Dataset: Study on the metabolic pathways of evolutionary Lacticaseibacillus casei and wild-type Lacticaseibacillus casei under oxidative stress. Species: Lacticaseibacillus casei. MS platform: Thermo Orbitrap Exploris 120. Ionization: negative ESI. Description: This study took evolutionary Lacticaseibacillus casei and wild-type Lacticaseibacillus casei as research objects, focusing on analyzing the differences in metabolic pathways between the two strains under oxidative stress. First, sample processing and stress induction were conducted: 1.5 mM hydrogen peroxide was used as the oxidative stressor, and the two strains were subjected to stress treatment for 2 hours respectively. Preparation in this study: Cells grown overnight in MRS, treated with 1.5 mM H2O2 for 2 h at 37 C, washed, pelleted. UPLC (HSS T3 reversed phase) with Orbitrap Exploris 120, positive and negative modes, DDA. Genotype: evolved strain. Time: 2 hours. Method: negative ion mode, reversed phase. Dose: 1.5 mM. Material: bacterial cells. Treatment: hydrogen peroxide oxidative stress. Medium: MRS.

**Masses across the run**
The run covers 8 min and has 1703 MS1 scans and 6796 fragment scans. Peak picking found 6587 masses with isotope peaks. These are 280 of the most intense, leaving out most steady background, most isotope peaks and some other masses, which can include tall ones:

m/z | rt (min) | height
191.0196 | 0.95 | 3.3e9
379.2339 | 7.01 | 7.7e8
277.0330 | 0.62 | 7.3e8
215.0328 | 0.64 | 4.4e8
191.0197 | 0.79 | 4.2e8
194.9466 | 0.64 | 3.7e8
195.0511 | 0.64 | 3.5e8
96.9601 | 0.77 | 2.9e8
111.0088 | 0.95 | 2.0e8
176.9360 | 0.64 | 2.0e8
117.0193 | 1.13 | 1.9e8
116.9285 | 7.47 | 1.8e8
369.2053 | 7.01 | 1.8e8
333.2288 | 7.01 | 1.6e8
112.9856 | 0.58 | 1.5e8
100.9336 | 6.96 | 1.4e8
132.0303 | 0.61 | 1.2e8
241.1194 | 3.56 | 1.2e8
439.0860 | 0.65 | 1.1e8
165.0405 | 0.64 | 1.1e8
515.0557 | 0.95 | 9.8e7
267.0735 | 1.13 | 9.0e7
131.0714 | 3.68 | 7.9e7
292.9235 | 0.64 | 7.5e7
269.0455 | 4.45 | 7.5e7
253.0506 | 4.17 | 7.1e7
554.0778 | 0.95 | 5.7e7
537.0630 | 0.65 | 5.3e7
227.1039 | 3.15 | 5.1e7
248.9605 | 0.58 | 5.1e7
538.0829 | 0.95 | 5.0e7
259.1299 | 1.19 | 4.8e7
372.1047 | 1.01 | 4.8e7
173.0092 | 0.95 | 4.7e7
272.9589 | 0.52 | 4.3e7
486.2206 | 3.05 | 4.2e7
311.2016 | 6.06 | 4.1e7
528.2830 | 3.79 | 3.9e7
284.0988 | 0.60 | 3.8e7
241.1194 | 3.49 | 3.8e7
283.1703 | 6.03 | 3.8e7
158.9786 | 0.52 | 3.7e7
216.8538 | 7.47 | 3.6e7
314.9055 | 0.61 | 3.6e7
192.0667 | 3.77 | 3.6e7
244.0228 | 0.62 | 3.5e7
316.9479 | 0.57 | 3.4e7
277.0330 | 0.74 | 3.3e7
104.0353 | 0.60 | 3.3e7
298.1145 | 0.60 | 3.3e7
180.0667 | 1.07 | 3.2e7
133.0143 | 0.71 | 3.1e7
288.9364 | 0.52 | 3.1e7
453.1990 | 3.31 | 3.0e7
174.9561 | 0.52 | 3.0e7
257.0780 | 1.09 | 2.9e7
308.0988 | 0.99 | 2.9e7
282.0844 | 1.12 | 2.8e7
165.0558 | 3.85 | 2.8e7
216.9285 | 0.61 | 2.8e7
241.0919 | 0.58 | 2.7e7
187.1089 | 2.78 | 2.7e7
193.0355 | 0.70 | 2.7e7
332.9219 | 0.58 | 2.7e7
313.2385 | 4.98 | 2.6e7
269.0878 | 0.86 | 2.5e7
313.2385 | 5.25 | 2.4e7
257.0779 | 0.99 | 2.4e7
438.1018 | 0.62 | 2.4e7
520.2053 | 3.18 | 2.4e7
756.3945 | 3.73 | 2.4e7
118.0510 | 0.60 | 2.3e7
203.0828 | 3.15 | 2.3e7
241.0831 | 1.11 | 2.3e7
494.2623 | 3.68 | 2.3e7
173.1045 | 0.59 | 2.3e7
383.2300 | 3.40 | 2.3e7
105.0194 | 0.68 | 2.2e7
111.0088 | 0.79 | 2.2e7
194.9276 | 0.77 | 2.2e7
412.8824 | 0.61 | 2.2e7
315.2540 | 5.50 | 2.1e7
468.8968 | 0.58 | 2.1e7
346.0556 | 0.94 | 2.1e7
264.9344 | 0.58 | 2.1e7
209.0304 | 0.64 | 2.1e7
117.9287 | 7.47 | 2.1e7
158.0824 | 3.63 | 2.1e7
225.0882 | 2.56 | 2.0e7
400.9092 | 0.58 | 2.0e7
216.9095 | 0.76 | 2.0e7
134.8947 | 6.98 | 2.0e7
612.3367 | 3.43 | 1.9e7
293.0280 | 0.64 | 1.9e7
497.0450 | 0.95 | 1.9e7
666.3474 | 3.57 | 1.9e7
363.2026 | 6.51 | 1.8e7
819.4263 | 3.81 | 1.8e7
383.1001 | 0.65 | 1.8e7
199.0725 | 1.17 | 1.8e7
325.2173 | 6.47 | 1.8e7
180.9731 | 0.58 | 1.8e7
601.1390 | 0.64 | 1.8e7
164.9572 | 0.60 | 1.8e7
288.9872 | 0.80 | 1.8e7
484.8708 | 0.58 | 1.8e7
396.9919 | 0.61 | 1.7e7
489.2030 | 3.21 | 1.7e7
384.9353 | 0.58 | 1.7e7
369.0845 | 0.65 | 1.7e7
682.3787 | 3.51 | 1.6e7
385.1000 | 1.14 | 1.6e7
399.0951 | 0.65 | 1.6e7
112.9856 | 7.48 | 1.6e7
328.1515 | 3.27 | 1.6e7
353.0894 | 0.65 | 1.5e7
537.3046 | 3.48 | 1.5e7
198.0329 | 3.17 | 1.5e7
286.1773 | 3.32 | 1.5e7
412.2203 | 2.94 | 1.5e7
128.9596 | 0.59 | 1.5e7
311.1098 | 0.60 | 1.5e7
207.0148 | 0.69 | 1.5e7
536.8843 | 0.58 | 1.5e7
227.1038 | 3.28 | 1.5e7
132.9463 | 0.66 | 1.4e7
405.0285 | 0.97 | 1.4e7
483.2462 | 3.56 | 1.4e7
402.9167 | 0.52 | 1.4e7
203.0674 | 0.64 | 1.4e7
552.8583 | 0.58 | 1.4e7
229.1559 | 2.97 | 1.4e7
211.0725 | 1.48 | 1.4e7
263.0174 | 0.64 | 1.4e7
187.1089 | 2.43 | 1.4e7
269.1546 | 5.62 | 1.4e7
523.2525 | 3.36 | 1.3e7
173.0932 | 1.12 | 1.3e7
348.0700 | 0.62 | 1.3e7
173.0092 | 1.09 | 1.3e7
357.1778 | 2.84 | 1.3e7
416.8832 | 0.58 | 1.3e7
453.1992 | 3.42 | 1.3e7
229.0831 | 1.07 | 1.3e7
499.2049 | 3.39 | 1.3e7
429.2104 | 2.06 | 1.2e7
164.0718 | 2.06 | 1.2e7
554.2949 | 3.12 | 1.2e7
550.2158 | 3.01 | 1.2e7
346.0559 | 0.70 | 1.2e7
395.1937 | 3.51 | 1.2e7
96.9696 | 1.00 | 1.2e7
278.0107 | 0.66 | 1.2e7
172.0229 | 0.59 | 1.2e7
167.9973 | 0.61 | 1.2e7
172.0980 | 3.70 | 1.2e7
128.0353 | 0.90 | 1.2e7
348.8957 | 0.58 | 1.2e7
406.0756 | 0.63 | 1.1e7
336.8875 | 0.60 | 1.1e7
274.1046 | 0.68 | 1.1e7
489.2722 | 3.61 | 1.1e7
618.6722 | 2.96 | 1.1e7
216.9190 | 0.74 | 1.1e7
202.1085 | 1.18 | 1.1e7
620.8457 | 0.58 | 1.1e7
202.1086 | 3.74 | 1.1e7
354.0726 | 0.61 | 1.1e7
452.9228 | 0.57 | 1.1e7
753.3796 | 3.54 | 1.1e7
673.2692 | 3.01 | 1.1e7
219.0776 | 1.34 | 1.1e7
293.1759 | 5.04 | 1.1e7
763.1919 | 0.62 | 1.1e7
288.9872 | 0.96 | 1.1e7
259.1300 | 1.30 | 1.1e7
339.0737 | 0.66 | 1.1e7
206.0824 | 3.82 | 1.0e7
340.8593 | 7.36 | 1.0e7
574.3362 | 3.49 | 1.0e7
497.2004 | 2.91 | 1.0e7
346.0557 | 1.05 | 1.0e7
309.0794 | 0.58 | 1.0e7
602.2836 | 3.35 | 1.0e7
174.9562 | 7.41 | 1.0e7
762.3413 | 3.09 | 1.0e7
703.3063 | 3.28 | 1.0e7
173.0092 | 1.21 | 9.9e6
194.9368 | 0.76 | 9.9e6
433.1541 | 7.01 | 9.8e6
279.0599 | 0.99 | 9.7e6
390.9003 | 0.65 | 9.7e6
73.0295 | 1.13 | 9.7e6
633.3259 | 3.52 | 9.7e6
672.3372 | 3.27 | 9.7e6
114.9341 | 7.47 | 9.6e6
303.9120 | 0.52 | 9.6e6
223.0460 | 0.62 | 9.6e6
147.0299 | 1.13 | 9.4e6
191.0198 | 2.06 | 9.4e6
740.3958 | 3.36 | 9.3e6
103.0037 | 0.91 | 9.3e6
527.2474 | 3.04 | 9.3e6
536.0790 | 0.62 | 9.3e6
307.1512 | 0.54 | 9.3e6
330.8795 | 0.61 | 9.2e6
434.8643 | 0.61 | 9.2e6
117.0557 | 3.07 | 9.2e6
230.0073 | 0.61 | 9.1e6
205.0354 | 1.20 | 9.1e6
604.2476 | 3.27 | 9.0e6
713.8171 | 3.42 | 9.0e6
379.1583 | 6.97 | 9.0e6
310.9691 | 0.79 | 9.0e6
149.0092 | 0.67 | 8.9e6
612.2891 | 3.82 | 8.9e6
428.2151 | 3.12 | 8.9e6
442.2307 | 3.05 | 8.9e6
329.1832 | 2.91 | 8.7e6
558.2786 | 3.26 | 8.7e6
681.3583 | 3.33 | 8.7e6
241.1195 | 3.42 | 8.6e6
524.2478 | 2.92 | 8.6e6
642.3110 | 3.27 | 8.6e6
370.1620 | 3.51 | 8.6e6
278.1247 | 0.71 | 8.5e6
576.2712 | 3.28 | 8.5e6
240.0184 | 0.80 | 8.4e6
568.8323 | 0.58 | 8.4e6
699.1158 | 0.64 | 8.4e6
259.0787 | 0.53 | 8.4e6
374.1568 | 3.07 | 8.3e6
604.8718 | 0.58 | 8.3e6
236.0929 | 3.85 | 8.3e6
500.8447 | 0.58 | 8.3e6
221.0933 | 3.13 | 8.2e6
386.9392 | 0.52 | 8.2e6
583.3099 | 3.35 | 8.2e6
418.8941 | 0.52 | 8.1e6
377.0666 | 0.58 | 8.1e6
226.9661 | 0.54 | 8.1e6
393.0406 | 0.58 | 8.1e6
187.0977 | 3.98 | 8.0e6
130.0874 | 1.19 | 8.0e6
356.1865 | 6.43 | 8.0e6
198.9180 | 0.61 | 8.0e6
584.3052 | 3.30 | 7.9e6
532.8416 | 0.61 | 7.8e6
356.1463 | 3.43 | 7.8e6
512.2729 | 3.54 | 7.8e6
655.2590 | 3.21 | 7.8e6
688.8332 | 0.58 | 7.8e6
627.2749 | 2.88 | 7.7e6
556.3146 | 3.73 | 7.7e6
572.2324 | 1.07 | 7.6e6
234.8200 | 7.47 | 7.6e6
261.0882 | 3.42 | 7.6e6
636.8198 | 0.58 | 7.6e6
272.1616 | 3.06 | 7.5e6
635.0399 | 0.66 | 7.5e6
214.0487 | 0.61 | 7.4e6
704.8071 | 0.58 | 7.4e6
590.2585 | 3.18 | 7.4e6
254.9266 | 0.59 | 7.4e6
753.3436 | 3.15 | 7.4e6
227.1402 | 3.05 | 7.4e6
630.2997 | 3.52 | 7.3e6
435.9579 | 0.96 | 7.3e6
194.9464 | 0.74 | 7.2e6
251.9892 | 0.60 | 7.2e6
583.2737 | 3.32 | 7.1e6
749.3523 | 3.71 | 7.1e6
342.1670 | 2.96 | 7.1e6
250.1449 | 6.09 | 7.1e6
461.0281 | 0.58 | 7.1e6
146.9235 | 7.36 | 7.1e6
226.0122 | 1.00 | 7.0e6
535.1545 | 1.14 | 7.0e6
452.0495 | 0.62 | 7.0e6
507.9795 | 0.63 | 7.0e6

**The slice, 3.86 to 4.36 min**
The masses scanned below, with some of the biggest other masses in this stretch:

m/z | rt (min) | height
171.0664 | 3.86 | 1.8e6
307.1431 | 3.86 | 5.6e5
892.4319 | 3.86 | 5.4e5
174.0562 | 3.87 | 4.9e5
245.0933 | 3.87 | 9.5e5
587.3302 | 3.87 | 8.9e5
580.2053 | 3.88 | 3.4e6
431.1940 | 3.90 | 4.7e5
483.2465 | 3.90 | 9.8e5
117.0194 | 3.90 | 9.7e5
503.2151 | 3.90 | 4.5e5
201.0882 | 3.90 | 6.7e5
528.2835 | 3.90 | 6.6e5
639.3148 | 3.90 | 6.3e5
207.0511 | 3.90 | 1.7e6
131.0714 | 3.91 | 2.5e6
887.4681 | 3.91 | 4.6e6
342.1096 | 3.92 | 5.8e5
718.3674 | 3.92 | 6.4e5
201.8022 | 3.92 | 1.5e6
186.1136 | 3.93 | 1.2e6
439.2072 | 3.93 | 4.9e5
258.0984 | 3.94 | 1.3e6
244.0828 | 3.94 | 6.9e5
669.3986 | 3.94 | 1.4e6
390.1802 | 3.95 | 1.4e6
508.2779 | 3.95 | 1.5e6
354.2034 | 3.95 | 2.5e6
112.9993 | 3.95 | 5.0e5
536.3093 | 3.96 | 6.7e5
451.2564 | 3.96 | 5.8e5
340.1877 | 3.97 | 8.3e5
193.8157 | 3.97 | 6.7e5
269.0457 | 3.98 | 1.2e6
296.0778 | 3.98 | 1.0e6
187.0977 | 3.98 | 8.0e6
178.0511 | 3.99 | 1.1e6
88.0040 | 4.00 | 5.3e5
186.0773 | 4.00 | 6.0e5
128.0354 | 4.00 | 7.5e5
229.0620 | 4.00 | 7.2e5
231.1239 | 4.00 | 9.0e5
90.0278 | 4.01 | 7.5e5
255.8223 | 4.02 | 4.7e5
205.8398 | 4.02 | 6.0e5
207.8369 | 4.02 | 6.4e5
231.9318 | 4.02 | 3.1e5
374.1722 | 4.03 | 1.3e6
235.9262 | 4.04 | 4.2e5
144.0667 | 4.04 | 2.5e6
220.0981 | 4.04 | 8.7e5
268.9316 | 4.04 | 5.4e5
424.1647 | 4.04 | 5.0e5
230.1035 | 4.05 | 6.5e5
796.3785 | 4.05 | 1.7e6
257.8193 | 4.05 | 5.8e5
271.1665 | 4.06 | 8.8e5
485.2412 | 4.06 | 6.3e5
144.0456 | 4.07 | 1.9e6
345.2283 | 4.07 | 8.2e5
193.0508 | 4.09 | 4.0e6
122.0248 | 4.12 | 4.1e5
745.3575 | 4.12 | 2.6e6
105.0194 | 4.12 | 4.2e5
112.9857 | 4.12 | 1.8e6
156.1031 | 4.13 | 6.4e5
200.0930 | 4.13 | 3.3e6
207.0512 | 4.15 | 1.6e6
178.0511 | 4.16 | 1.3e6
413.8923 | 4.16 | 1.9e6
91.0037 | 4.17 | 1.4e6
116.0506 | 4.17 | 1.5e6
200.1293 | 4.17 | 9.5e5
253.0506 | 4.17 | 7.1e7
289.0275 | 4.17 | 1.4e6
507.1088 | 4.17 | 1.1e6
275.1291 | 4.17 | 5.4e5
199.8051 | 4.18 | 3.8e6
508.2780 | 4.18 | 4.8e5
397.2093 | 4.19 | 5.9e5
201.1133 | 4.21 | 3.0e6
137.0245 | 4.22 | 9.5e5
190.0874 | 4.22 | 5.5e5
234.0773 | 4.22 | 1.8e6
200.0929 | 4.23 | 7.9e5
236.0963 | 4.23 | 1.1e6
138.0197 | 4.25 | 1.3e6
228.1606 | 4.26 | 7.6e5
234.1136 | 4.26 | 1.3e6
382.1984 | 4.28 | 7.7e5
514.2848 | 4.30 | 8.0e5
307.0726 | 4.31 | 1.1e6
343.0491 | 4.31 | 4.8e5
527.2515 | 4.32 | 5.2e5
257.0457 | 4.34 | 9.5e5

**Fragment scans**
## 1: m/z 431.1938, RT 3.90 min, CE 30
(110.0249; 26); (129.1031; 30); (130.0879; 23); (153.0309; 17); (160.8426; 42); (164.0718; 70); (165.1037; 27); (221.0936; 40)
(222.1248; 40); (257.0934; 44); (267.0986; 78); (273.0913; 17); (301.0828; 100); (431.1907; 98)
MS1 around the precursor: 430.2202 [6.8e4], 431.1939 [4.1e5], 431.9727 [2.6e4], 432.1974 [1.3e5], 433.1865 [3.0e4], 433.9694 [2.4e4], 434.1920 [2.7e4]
Fragments with one fitting formula: 165.1037 C9H13N2O-, 153.0309 C6H5N2O3-, 129.1031 C6H13N2O-, 110.0249 C5H4NO2-. Formula candidates: C21H27N4O6- 0.38. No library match.

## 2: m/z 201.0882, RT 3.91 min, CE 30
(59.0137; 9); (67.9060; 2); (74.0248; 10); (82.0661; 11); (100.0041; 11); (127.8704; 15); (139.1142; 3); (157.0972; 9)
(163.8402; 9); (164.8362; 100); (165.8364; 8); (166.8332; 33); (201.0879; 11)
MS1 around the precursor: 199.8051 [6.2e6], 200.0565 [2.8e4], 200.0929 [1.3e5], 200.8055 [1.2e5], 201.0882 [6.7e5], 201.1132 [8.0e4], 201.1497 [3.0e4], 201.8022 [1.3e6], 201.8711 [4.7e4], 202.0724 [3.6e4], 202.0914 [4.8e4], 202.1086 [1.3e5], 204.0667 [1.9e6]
C8H13N2O4-; most likely C8H14N2O4 as [M-H]-. No structure assigned. Much of the strong signal is not assigned to this ion. The spectrum may be mixed.

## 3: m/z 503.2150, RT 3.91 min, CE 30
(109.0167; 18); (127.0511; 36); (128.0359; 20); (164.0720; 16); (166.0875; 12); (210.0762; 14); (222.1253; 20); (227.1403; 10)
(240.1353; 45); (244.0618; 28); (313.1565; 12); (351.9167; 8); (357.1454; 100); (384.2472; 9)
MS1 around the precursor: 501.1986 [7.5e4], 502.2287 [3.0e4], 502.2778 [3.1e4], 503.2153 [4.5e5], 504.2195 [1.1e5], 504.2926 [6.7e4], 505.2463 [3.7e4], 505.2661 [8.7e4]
Fragments with one fitting formula: 166.0875 C9H12NO2-, 127.0511 C5H7N2O2-. Formula candidates: C24H31N4O8- 0.43. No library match.

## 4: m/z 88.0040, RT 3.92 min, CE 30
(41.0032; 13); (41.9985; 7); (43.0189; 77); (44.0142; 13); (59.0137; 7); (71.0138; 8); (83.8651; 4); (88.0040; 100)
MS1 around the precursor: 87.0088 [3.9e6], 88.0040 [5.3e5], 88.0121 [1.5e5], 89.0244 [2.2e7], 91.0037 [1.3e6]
Losses from the precursor: CO2 to 44.0142. Fragments with one fitting formula: 41.0032 C2HO-. No formula scored well. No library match.

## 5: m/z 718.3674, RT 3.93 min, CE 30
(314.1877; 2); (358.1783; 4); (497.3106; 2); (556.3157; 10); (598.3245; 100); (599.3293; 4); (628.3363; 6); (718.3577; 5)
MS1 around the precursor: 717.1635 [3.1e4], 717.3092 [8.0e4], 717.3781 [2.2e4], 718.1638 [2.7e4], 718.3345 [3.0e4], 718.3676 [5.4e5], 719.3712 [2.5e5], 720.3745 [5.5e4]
Losses from the precursor: C6H10O5 to 556.3157. No formula scored well. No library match.

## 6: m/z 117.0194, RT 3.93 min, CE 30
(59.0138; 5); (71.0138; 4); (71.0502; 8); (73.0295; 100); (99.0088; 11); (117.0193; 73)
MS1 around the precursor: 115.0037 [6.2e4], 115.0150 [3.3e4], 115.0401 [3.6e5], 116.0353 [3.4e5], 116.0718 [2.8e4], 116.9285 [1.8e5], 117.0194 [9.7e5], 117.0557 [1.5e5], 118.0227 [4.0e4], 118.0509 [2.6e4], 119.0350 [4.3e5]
Composition C4H5O4-; not identified further. (p = 1.00).
Peaks:
  117.0193 = precursor
  99.0088 = C4H3O3- (loss of H2O)
  73.0295 = C3H5O2- (loss of CO2)
  59.0138 = C2H3O2- (loss of C2H2O2)

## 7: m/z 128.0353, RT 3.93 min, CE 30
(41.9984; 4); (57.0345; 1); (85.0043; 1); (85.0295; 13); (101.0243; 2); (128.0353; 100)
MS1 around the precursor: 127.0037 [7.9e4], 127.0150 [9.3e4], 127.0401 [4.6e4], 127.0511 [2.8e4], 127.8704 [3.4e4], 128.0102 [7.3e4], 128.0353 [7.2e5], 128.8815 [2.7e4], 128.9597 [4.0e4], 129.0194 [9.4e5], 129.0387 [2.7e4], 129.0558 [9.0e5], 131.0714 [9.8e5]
Composition C5H6NO3-; not identified further. (p = 1.00).
Peaks:
  128.0353 = precursor
  101.0243 = C4H5O3- (loss of HCN)
  85.0295 = C4H5O2- (loss of HNCO)
  57.0345 = C3H5O- (loss of C2HNO2)
  41.9984 = CNO- (loss of C4H6O2)

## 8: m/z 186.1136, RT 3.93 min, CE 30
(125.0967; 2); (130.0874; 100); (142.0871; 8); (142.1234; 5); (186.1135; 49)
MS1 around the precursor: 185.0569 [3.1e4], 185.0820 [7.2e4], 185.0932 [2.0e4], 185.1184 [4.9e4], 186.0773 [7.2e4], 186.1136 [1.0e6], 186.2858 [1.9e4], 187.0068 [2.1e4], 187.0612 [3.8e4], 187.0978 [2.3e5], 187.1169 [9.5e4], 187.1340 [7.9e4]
C9H16NO3-; most likely C9H17NO3 as [M-H]-. No structure assigned. (p = 0.99).
Peaks:
  186.1135 = precursor
  142.1234 = C8H16NO- (loss of CO2)
  142.0871 = C7H12NO2- (loss of C2H4O)
  130.0874 = C6H12NO2- (loss of C3H4O)

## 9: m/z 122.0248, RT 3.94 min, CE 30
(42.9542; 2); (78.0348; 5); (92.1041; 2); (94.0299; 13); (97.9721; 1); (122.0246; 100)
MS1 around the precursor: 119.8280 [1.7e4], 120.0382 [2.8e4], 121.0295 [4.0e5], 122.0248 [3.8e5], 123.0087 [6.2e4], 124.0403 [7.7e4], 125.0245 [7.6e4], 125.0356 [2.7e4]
C6H4NO2-; most likely C6H5NO2 as [M-H]-. No structure assigned. (p = 0.92).
Peaks:
  122.0246 = precursor
  94.0299 = C5H4NO- (loss of CO)
  78.0348 = C5H4N- (loss of CO2)

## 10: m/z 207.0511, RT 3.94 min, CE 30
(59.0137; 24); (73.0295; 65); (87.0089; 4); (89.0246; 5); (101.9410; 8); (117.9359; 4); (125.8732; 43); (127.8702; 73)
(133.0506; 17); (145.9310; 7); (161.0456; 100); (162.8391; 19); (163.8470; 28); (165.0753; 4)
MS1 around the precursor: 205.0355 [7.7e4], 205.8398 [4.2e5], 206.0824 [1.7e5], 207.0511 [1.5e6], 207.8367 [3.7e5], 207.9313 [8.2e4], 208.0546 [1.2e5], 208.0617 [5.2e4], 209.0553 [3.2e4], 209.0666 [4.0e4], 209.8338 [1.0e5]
Composition C7H11O7-; not identified further. (p = 0.99).
Peaks:
  161.0456 = C6H9O5- (loss of CH2O2)
  133.0506 = C5H9O4- (loss of C2H2O3)
  89.0246 = C3H5O3-
  73.0295 = C3H5O2-
  59.0137 = C2H3O2-

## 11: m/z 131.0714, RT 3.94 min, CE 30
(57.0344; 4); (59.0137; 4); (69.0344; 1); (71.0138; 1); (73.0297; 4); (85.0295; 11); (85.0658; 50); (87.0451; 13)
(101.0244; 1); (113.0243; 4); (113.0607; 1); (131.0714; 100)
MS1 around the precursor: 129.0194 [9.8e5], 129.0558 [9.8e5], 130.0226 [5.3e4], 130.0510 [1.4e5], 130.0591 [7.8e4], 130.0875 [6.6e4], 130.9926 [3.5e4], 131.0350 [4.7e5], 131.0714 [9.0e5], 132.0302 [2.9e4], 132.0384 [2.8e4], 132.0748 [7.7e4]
Composition C6H11O3-; not identified further. (p = 1.00).
Peaks:
  131.0714 = precursor
  87.0451 = C4H7O2- (loss of C2H4O)
  85.0658 = C5H9O- (loss of CH2O2)
  85.0295 = C4H5O2- (loss of C2H6O)
  73.0297 = C3H5O2- (loss of C3H6O)
  59.0137 = C2H3O2- (loss of C4H8O)
  57.0344 = C3H5O- (loss of C3H6O2)

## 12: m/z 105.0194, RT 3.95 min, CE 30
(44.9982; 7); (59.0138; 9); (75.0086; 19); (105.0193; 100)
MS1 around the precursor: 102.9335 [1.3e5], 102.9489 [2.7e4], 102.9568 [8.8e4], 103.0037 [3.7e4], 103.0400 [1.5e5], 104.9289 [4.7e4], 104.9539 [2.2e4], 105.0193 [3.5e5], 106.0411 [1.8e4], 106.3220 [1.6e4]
Composition C3H5O4-; not identified further. (p = 1.00). Class: Organooxygen compounds.
Peaks:
  105.0193 = precursor
  75.0086 = C2H3O3- (loss of CH2O)
  59.0138 = C2H3O2- (loss of CH2O2)
  44.9982 = CHO2- (loss of C2H4O2)

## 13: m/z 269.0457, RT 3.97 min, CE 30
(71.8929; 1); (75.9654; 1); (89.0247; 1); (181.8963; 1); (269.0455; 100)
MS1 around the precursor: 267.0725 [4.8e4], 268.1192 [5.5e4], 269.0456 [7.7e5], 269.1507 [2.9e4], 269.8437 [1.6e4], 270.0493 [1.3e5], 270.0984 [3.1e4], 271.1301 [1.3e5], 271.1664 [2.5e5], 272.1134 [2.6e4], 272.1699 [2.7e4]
Ion formula probably C15H9O5-.

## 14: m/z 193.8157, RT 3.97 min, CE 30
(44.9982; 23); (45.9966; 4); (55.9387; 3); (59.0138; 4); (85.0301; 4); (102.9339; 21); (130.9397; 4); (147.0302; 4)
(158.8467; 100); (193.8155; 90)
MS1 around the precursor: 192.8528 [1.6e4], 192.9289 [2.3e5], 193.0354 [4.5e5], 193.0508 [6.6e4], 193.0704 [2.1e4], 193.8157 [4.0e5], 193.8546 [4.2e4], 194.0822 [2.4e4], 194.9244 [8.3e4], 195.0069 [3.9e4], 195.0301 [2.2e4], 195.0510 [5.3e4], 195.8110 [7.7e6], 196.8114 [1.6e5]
Reads as inorganic or metal-containing ion. (p = 0.80) The spectrum may be mixed.

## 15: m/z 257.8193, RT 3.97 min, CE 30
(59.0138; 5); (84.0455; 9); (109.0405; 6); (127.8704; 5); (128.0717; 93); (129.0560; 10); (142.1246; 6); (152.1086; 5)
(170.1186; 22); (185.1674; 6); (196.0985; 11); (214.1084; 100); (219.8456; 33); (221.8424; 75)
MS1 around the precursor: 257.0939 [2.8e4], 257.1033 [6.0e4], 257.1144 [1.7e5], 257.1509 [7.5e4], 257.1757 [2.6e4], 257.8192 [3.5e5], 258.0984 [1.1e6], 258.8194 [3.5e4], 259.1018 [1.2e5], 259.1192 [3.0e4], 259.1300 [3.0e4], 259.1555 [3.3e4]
Reads as inorganic or metal-containing ion. This scan alone may not settle the call. (p = 0.78) The spectrum may be mixed.

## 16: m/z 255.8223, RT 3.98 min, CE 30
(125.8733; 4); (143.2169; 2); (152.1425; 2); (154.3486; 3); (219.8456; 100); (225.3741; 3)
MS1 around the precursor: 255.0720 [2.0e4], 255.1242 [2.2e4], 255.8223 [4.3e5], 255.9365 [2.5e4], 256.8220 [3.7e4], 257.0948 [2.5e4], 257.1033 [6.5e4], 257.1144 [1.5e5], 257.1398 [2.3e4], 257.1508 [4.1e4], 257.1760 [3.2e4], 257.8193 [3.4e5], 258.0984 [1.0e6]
Reads as inorganic or metal-containing ion. This scan alone may not settle the call. (p = 0.78)

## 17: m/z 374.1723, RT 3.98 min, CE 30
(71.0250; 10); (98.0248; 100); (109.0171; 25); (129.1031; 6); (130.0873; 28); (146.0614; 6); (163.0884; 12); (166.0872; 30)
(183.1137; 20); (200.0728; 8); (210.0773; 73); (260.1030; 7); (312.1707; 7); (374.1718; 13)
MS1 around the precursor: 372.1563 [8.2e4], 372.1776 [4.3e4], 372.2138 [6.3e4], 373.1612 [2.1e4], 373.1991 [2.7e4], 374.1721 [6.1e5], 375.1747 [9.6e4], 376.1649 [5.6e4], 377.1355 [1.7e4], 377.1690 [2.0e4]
C19H24N3O5-; most likely C19H25N3O5 as [M-H]-. No structure assigned. (p = 0.86).
Peaks:
  374.1718 = precursor
  210.0773 = C10H12NO4-
  183.1137 = C9H15N2O2-
  166.0872 = C9H12NO2-
  163.0884 = C9H11N2O-
  146.0614 = C9H8NO-
  130.0873 = C6H12NO2-
  129.1031 = C6H13N2O-
  109.0171 = C5H3NO2-•
  98.0248 = C4H4NO2-
  71.0250 = C2H3N2O-

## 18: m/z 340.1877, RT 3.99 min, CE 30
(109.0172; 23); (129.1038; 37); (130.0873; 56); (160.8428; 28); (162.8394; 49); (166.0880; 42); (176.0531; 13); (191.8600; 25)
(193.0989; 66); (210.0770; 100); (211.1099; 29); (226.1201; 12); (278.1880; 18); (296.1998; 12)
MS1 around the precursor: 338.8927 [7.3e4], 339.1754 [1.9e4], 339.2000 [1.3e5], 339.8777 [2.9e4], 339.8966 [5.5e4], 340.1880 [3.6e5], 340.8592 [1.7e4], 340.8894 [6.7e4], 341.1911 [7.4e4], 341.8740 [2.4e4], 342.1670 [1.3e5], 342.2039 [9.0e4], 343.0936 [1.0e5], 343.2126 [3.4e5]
Fragments with one fitting formula: 130.0873 C6H12NO2-, 129.1038 C6H13N2O-. No formula scored well. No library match.

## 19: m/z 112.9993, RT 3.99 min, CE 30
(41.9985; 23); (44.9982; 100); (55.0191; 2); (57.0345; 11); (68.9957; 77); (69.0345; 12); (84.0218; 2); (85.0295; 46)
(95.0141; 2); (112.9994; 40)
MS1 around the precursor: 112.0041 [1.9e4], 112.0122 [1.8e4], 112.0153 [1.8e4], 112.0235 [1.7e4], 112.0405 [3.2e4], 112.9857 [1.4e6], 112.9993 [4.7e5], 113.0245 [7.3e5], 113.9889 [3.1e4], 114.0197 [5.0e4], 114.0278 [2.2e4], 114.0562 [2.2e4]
C3HN2O3-; most likely C3H2N2O3 as [M-H]-. No structure assigned. The spectrum may be mixed.

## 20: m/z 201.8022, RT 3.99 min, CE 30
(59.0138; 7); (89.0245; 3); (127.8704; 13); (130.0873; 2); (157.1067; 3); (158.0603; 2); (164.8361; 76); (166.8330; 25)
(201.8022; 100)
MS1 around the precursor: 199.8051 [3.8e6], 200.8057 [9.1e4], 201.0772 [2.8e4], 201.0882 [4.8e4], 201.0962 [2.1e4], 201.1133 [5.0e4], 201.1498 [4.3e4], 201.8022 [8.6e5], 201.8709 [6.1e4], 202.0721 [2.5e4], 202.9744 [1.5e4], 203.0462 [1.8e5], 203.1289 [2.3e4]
Reads as inorganic or metal-containing ion. This scan alone may not settle the call. (p = 0.78)

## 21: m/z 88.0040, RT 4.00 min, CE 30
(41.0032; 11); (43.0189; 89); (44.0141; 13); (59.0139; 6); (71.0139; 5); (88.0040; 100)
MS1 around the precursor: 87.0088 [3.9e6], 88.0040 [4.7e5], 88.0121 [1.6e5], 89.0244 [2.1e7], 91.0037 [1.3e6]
Losses from the precursor: CO2 to 44.0141. Fragments with one fitting formula: 41.0032 C2HO-. No formula scored well. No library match.

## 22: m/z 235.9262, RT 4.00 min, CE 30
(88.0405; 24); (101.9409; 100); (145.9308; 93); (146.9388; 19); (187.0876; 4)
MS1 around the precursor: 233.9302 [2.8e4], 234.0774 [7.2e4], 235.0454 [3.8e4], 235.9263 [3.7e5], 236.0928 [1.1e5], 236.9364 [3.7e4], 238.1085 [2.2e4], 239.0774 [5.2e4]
Reads as inorganic or metal-containing ion. (p = 0.80)

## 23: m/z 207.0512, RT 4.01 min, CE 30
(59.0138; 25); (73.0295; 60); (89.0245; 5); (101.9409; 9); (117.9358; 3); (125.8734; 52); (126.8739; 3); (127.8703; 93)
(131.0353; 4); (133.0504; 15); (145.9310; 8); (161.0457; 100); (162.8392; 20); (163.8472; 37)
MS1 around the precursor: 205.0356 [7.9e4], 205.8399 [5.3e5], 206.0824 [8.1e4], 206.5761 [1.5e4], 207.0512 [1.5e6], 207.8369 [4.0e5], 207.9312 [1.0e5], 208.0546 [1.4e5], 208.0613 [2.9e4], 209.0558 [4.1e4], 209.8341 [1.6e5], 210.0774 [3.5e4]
Composition C7H11O7-; not identified further. Much of the strong signal is not assigned to this ion.

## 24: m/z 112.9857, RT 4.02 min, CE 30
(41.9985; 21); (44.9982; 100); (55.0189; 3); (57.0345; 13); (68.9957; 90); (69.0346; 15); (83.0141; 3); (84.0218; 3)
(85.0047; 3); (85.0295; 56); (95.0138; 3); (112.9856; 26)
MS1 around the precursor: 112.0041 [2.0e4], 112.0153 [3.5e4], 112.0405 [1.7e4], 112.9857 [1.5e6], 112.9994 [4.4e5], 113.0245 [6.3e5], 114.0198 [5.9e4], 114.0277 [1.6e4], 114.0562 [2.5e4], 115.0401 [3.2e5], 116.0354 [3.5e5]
Composition C2F3O2-; not identified further.

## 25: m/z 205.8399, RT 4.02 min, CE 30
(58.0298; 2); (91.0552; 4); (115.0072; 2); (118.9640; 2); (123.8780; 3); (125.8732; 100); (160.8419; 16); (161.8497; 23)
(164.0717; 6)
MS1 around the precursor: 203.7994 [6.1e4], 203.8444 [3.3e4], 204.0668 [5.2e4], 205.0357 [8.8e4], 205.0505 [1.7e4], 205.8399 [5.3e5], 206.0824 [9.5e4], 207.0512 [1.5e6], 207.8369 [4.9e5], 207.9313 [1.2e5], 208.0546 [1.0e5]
Reads as inorganic or metal-containing ion. (p = 0.80)

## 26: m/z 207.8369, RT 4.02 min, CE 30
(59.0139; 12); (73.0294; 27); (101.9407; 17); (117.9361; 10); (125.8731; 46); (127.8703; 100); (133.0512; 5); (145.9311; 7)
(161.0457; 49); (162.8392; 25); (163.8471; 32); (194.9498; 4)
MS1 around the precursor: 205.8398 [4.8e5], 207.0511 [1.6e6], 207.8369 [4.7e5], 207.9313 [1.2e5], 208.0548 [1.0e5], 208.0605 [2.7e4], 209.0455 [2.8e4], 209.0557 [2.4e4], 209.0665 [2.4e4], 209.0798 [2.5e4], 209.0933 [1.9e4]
Reads as inorganic or metal-containing ion. (p = 0.80) The spectrum may be mixed.

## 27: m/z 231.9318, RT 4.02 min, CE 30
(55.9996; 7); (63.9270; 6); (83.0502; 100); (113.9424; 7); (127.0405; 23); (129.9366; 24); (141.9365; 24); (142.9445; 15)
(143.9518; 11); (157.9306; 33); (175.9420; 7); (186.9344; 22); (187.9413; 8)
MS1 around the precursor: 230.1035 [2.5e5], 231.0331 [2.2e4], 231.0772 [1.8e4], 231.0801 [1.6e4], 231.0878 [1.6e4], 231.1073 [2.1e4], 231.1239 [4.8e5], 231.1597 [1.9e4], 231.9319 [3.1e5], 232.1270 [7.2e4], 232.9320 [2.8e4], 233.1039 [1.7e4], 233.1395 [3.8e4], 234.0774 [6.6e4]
Reads as inorganic or metal-containing ion. (p = 0.65)

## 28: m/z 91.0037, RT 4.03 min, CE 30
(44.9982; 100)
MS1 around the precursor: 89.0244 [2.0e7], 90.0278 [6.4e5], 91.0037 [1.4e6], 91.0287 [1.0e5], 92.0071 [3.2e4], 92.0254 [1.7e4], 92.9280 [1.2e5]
Composition C2H3O4-; not identified further. This scan alone may not settle the call. (p = 0.95).
Peaks:
  44.9982 = CHO2- (loss of CH2O2)

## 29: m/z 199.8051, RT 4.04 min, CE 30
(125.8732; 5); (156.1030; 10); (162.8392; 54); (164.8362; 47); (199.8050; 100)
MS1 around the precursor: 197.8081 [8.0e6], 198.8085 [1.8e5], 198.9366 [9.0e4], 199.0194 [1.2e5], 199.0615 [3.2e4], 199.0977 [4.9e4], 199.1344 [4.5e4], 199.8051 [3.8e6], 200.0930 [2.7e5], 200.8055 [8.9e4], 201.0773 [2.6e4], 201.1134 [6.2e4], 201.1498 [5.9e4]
Reads as inorganic or metal-containing ion. This scan alone may not settle the call. (p = 0.78)

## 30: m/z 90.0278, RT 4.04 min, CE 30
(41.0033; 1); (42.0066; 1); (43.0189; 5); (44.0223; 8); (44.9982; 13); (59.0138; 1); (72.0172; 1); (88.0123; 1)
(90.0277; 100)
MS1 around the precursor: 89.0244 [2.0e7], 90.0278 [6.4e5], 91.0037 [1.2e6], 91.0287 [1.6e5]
Composition C3H5O3-; not identified further. The selected precursor is its M+1 isotope peak. (p = 0.98)

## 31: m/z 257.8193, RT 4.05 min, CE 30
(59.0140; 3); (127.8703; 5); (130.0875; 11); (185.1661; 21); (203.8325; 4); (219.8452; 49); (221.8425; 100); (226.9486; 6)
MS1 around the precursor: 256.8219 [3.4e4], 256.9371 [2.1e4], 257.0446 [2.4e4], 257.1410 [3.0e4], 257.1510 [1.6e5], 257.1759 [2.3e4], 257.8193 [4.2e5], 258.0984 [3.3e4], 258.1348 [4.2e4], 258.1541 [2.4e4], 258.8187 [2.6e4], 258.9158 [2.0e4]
Reads as inorganic or metal-containing ion. This scan alone may not settle the call. (p = 0.78)

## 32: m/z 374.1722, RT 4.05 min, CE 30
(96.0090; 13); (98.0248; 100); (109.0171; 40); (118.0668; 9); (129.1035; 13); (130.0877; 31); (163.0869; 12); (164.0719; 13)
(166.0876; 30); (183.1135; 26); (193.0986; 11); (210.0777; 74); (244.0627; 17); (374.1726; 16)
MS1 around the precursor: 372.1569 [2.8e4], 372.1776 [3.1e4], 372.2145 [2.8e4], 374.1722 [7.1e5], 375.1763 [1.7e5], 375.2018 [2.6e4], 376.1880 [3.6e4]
C19H24N3O5-; most likely C19H25N3O5 as [M-H]-. No structure assigned. (p = 0.87).
Peaks:
  374.1726 = precursor
  210.0777 = C10H12NO4-
  193.0986 = C10H13N2O2-
  183.1135 = C9H15N2O2-
  166.0876 = C9H12NO2-
  164.0719 = C9H10NO2-
  163.0869 = C9H11N2O-
  130.0877 = C6H12NO2-
  129.1035 = C6H13N2O-
  118.0668 = C8H8N-
  109.0171 = C5H3NO2-•
  98.0248 = C4H4NO2-
  96.0090 = C4H2NO2-

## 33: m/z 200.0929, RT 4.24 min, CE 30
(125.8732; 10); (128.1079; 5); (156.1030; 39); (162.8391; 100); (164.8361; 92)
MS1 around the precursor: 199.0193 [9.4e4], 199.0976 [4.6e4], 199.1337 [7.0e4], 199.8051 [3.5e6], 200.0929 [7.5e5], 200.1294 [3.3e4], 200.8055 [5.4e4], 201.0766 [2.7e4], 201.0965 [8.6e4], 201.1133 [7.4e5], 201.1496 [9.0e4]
Ion formula probably C9H14NO4-. The spectrum may be mixed.

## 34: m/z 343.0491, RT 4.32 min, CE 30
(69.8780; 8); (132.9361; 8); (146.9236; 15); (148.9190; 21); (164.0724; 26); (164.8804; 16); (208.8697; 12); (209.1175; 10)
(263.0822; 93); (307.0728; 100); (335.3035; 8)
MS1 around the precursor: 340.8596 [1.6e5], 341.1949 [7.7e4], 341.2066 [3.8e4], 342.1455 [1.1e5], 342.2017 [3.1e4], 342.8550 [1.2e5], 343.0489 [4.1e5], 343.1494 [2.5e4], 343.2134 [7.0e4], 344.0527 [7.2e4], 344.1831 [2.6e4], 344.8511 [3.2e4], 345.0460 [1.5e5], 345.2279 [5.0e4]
[M+Cl]- of C17H12N2O4, probably Flazin, O=C(O)c1cc2c([nH]c3ccccc32)c(-c2ccc(CO)o2)n1. (p = 0.70). Class: Harmala alkaloids. Another ion of the same compound would help confirm this.
Peaks:
  307.0728 = C17H11N2O4- (loss of HCl)
  263.0822 = C16H11N2O2- (*c1cc2c([nH]c3ccccc32)c(-c2ccc(CO)o2)n1)

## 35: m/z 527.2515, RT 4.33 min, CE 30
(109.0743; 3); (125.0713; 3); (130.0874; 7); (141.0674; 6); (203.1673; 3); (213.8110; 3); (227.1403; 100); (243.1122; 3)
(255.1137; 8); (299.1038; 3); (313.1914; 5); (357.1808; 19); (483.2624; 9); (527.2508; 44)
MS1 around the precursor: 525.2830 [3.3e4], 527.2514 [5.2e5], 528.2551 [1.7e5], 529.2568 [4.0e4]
C27H35N4O7-; most likely C27H36N4O7 as [M-H]-. No structure assigned. (p = 0.90).
Peaks:
  527.2508 = precursor
  483.2624 = C26H35N4O5- (loss of CO2)
  313.1914 = C19H25N2O2-
  255.1137 = C15H15N2O2-
  227.1403 = C11H19N2O3-
  141.0674 = C6H9N2O2-
  130.0874 = C6H12NO2-

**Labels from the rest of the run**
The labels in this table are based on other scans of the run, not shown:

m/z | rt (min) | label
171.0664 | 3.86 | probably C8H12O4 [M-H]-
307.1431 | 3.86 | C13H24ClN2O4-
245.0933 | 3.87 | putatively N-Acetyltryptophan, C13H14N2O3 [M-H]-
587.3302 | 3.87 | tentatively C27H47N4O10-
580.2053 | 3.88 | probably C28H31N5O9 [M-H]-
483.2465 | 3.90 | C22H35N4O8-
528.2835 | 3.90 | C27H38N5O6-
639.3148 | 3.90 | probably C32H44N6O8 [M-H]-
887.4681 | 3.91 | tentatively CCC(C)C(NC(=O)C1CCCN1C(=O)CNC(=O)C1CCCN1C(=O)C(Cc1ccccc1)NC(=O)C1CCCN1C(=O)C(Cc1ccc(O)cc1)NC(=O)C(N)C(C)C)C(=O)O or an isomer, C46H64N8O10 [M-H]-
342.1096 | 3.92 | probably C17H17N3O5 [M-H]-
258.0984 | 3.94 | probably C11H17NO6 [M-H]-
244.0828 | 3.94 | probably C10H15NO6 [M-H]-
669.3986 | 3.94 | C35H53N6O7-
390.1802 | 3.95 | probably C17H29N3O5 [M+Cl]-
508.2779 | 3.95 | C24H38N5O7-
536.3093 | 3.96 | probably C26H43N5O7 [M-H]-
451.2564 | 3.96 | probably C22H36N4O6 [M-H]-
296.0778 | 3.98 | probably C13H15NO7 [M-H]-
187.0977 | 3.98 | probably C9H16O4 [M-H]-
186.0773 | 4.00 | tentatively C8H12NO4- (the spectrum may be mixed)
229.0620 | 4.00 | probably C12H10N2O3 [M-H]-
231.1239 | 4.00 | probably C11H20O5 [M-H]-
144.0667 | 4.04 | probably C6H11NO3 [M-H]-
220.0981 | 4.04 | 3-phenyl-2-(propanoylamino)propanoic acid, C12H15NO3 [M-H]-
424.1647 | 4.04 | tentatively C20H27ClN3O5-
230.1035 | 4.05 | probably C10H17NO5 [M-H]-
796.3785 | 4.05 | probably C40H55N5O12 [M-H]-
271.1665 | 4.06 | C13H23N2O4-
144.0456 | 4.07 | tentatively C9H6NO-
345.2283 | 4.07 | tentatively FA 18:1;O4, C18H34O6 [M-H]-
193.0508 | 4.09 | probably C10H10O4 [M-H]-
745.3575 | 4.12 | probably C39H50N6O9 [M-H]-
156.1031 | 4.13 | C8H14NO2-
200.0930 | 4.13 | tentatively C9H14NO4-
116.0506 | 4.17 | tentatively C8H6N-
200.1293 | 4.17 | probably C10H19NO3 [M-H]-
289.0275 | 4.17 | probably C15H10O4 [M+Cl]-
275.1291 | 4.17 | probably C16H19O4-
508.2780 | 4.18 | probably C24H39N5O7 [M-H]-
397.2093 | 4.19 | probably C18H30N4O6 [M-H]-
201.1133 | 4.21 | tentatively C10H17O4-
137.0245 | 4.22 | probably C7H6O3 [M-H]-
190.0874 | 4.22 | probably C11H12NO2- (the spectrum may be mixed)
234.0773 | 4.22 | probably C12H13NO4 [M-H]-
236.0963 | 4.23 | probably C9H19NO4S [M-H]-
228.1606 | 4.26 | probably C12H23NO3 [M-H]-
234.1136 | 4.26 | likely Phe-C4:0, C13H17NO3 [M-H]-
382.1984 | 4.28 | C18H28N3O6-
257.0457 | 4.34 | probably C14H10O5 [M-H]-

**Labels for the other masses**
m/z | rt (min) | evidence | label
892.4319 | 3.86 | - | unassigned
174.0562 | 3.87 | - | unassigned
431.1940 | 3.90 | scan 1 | unassigned
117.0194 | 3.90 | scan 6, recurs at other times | C4H5O4- (perhaps background, or a peak's tail)
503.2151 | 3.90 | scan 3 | unassigned
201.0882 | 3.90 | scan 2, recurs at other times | probably C8H14N2O4 [M-H]- (the spectrum may be mixed) (perhaps background, or a peak's tail)
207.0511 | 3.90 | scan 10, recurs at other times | C7H11O7- (perhaps background, or a peak's tail)
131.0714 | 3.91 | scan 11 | C6H11O3-
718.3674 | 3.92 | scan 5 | unassigned
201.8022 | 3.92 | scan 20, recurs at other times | probably an inorganic or metal-containing ion (perhaps background, or a peak's tail)
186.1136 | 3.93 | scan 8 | probably C9H17NO3 [M-H]-
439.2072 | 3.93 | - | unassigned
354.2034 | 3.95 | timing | probably [M-H]- of the molecule that gives 390.1802 (C17H29N3O5)
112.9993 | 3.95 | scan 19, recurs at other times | probably C3H2N2O3 [M-H]- (the spectrum may be mixed) (perhaps background, or a peak's tail)
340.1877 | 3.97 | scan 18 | unassigned
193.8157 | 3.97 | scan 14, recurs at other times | probably an inorganic or metal-containing ion (perhaps background, or a peak's tail)
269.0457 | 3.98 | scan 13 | tentatively C15H9O5-
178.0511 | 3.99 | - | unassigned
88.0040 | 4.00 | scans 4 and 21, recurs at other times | unassigned (perhaps background, or a peak's tail)
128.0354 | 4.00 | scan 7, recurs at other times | C5H6NO3- (perhaps background, or a peak's tail)
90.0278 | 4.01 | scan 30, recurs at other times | perhaps an isotope peak of C3H5O3- (perhaps background, or a peak's tail)
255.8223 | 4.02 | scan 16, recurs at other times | probably an inorganic or metal-containing ion (perhaps background, or a peak's tail)
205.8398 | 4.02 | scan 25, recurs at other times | probably an inorganic or metal-containing ion (perhaps background, or a peak's tail)
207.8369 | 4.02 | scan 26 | probably an inorganic or metal-containing ion
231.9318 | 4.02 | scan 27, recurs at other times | probably an inorganic or metal-containing ion (perhaps background, or a peak's tail)
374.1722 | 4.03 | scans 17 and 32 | probably C19H25N3O5 [M-H]-
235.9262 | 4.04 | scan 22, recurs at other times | probably an inorganic or metal-containing ion (perhaps background, or a peak's tail)
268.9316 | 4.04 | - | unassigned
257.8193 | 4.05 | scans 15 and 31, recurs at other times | probably an inorganic or metal-containing ion (perhaps background, or a peak's tail)
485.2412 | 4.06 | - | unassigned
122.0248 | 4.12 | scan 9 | probably C6H5NO2 [M-H]-
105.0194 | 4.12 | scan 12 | C3H5O4-
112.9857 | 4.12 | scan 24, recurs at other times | probably C2F3O2- (perhaps background, or a peak's tail)
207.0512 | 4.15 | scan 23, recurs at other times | probably C7H11O7- (the spectrum may be mixed) (perhaps background, or a peak's tail)
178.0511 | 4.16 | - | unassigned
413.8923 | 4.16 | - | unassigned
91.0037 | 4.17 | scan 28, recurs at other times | probably C2H3O4- (perhaps background, or a peak's tail)
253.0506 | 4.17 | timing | probably [M-H]- of the molecule that gives 289.0275 (C15H10O4)
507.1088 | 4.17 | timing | probably [2M-H]- of the molecule that gives 289.0275 (C15H10O4)
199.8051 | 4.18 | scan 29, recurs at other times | probably an inorganic or metal-containing ion (perhaps background, or a peak's tail)
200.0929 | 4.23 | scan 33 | tentatively C9H14NO4- (the spectrum may be mixed)
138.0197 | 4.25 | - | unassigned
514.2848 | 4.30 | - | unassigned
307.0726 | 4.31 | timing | probably [M-H]- of the molecule that gives 343.0491 (likely Flazin)
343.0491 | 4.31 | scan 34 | likely Flazin, C17H12N2O4 [M+Cl]-
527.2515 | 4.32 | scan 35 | probably C27H36N4O7 [M-H]-

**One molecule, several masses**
- At 3.95 min, 2 masses probably come from one molecule, C17H29N3O5: 390.1802 [M+Cl]- and 354.2034 [M-H]-.
- At 4.17 min, 3 masses probably come from one molecule, C15H10O4: 289.0275 [M+Cl]-, 253.0506 [M-H]- and 507.1088 [2M-H]-.
- At 4.31 min, 2 masses probably come from one molecule, likely Flazin (C17H12N2O4): 343.0491 [M+Cl]- and 307.0726 [M-H]-.